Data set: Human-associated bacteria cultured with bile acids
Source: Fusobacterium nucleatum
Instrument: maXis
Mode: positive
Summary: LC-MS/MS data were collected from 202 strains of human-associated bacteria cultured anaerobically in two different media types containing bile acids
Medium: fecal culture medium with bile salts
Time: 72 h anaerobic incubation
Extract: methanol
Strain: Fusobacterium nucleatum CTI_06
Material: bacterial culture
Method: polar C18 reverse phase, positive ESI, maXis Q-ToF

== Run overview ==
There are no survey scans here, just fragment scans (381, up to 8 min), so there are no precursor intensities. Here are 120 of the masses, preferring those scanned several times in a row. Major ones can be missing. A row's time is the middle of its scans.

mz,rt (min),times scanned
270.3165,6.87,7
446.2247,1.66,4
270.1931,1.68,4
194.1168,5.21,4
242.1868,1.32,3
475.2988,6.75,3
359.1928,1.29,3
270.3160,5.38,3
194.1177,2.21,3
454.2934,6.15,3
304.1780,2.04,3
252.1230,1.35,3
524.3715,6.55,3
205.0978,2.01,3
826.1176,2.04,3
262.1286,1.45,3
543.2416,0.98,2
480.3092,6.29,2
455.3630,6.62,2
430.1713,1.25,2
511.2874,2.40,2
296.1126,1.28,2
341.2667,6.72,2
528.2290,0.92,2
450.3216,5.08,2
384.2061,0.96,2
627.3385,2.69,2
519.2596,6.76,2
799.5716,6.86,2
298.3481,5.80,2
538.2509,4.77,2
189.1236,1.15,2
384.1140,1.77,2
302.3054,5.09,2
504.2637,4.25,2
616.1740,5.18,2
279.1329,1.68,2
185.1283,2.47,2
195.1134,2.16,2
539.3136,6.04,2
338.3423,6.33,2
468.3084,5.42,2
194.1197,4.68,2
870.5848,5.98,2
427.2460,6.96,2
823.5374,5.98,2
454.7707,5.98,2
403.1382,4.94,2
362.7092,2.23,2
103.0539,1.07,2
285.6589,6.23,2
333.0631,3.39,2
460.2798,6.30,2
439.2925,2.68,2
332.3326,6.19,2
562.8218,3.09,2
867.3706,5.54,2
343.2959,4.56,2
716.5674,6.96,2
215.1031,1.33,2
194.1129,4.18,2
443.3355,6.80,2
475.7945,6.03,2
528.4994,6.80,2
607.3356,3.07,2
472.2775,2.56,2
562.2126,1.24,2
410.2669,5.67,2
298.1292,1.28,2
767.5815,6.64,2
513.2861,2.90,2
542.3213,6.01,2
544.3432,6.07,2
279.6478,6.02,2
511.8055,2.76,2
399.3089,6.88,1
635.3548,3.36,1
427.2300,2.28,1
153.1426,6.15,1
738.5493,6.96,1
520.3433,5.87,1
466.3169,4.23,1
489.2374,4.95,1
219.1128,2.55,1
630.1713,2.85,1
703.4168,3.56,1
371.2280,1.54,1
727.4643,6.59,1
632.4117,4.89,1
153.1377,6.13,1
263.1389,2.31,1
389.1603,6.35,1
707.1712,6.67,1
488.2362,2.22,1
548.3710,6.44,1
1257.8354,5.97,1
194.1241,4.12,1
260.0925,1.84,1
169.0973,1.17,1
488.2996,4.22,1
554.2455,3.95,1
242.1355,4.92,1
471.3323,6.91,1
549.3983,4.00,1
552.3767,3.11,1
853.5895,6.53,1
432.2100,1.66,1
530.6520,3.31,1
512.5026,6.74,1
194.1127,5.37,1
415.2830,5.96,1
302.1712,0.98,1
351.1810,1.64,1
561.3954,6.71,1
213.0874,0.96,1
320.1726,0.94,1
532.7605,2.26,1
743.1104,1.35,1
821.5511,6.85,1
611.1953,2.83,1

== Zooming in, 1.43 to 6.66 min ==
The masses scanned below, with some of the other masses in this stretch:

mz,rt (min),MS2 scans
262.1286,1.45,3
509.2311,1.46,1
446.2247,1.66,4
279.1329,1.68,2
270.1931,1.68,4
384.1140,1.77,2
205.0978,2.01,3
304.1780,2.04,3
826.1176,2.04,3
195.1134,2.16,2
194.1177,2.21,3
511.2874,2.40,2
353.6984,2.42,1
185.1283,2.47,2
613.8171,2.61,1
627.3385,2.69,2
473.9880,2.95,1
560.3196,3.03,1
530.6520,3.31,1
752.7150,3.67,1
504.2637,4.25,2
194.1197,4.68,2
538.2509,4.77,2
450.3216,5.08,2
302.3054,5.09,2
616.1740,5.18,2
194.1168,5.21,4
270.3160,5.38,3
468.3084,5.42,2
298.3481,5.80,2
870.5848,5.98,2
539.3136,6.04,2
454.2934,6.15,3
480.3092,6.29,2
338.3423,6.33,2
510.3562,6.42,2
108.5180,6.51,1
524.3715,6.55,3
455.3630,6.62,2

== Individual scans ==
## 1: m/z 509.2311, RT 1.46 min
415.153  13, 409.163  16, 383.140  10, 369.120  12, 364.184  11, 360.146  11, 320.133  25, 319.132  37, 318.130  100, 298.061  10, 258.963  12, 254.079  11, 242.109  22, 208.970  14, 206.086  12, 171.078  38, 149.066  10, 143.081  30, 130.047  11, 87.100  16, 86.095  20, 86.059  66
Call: Fragments with one fitting formula: 143.081 C6H11N2O2+.

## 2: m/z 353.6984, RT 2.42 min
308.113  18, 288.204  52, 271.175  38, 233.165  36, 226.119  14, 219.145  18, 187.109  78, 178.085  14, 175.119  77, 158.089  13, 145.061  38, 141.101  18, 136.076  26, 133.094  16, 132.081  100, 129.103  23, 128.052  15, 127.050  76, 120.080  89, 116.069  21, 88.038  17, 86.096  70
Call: Fragments with one fitting formula: 145.061 C5H9N2O3+, 132.081 C9H10N+, 129.103 C6H13N2O+, 127.050 C5H7N2O2+, 86.096 C5H12N+. Often a marker: 86.096 (leucine or isoleucine immonium); isomers are possible.

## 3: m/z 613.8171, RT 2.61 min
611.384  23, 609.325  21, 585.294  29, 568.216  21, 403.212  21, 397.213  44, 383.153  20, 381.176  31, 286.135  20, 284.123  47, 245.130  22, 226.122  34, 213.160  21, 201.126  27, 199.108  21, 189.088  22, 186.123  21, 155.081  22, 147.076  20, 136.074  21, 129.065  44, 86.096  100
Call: Fragments with one fitting formula: 147.076 C5H11N2O3+, 86.096 C5H12N+. Often a marker: 86.096 (leucine or isoleucine immonium); isomers are possible.

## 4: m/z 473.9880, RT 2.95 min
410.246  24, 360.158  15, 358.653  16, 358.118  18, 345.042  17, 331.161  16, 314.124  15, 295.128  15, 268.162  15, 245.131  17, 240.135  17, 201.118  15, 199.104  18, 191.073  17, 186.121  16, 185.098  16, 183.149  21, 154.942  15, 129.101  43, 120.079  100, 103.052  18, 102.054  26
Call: Fragments with one fitting formula: 102.054 C4H8NO2+.

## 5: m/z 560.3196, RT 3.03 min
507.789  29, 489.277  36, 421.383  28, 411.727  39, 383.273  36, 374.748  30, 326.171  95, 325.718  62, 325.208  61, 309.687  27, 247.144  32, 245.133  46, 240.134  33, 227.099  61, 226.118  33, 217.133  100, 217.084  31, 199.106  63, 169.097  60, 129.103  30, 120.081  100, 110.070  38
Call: Tentative composition C27H42N7O6+. (p = 0.54).
Annotated peaks:
  m/z 325.208 C12H29N4O6+
  m/z 247.144 C14H19N2O2+
  m/z 245.133 C19H17+
  m/z 240.134 C11H18N3O3+
  m/z 227.099 C5H15N4O6+
  m/z 217.133 C13H17N2O+
  m/z 217.084 C9H9N6O+
  m/z 199.106 C7H13N5O2+•
  m/z 169.097 C8H13N2O2+
  m/z 129.103 C6H13N2O+
  m/z 120.081 C8H10N+
  m/z 110.070 C5H8N3+

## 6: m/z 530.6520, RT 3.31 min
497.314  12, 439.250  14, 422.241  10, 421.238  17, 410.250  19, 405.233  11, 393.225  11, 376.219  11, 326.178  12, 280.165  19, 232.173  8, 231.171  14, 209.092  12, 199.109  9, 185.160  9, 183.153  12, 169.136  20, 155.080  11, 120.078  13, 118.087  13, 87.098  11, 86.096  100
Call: Fragments with one fitting formula: 118.087 C5H12NO2+, 86.096 C5H12N+. Often a marker: 86.096 (leucine or isoleucine immonium); isomers are possible.

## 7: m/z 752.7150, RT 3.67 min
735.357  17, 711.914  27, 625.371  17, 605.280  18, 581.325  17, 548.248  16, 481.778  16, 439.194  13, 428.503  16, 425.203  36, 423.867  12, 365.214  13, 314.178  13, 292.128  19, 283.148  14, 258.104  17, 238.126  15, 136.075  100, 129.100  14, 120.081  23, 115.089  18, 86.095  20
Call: Fragments with one fitting formula: 120.081 C8H10N+. Often a marker: 120.081 (phenylalanine immonium); isomers are possible.

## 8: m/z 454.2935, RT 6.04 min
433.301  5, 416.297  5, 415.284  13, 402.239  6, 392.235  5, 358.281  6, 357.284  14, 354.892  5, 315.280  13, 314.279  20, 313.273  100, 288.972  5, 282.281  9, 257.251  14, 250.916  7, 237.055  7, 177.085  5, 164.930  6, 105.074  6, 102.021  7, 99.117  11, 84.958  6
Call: Level 3: LPE 16:0 | C21H44NO7P | [M+H]+.
Annotated peaks:
  m/z 415.284 C19H44O7P+
  m/z 402.239 C20H37NO5P+
  m/z 313.273 C19H37O3+
  m/z 99.117 C7H15+

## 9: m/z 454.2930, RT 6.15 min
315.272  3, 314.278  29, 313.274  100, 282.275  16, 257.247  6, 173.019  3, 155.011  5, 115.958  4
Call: Fragments are those of a lysophosphatidylethanolamine. Mass fits LPE 16:0, C21H44NO7P, as [M+H]+.
Annotated peaks:
  m/z 313.274 C19H37O3+
  m/z 257.247 C16H33O2+
  m/z 155.011 C3H8O5P+

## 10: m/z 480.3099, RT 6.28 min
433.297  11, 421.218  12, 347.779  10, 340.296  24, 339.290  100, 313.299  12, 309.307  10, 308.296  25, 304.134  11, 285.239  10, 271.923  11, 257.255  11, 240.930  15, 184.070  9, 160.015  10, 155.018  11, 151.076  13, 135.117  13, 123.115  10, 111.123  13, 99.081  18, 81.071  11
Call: Composition C23H47NO7P+; not identified further. (p = 0.98). Class: Glycerophospholipids.
Annotated peaks:
  m/z 339.290 C21H39O3+
  m/z 308.296 C20H38NO+
  m/z 160.015 C5H7NO3P+
  m/z 151.076 C9H11O2+
  m/z 135.117 C10H15+
  m/z 99.081 C6H11O+
  m/z 81.071 C6H9+

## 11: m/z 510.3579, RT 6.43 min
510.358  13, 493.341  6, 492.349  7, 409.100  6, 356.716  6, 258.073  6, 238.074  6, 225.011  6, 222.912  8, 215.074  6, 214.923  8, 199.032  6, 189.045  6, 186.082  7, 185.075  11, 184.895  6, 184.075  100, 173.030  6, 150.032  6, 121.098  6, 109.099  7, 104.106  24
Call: LPC 17:0, C25H52NO7P, [M+H]+; lysophosphatidylcholine by its class-specific fragments.
Annotated peaks:
  m/z 510.358 precursor
  m/z 258.073 C7H17NO7P+
  m/z 184.075 C12H10NO+
  m/z 150.032 C4H9NO3P+

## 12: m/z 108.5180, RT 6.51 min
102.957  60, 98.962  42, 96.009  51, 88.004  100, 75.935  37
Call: Likely inorganic or metal-containing ion. This scan alone may not settle the call. (p = 0.77)

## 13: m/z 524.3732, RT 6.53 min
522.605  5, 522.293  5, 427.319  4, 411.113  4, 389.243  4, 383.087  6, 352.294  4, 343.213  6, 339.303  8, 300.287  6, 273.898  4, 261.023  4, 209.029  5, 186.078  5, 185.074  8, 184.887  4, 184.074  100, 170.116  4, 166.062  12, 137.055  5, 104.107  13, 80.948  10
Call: lysophosphatidylcholine; LPC 18:0; C26H54NO7P; [M+H]+.
Annotated peaks:
  m/z 427.319 C21H48O6P+
  m/z 339.303 C25H39+
  m/z 184.074 C5H15NO4P+
  m/z 166.062 C5H13NO3P+
  m/z 104.107 C5H14NO+

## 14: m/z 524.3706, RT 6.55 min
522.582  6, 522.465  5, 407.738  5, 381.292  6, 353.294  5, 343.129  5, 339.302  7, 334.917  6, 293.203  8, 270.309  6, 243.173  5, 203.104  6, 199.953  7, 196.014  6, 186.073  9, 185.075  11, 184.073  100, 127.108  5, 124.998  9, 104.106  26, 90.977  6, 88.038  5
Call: Fragments are those of a lysophosphatidylcholine. Mass fits LPC 18:0, C26H54NO7P, as [M+H]+.
Annotated peaks:
  m/z 184.073 C5H15NO4P+
  m/z 104.106 C5H14NO+

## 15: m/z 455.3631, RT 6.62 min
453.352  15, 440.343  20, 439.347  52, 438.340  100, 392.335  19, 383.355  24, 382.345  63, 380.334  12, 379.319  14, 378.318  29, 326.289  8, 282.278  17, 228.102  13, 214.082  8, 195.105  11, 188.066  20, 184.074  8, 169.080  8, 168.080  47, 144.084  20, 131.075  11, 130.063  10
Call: Likely formula C29H46N2O2 ([M+H]+, ion C29H47N2O2+). (p = 0.91).
Chance of each structure for C29H46N2O2 [M+H]+:
  CCCCCCCCCCCCCCCCCC1NC(C(=O)O)Cc2c1[nH]c1ccccc21 (in silico) 0.20
  not listed 0.80
Annotated peaks:
  m/z 439.347 C29H45NO2+•
  m/z 438.340 C29H44NO2+
  m/z 383.355 C27H45N+•
  m/z 382.345 C27H44N+
  m/z 380.334 C27H42N+
  m/z 282.278 C18H36NO+
  m/z 228.102 C14H14NO2+
  m/z 195.105 C14H13N+•
  m/z 168.080 C12H10N+

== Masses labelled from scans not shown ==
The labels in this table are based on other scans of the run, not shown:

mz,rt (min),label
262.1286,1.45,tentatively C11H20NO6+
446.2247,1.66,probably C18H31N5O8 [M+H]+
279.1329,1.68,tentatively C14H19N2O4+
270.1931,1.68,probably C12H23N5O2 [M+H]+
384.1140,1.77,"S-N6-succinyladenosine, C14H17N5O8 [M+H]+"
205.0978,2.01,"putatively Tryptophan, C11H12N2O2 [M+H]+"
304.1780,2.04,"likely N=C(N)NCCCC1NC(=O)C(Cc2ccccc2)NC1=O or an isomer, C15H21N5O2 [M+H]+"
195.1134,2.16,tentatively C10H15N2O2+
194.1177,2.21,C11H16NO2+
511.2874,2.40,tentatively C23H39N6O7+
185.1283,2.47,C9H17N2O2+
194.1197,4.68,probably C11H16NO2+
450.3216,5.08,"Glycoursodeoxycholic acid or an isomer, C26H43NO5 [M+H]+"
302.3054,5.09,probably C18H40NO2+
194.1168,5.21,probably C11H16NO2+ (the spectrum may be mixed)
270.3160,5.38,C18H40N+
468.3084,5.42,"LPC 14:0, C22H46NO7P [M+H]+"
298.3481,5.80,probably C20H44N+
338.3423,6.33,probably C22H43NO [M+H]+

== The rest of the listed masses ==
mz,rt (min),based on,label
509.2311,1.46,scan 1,unlabelled
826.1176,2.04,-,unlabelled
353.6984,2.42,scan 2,unlabelled
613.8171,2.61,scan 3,unlabelled
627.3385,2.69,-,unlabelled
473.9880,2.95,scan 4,unlabelled
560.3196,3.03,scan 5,tentatively C27H42N7O6+
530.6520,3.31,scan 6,unlabelled
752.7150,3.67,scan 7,unlabelled
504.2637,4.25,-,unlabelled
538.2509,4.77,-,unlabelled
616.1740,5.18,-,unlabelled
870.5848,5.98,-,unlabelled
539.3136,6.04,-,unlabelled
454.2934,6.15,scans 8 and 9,"LPE 16:0, C21H44NO7P [M+H]+"
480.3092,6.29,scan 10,C23H47NO7P+
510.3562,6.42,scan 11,"LPC 17:0, C25H52NO7P [M+H]+"
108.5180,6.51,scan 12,probably an inorganic or metal-containing ion
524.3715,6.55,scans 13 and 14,"LPC 18:0, C26H54NO7P [M+H]+"
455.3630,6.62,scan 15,probably C29H46N2O2 [M+H]+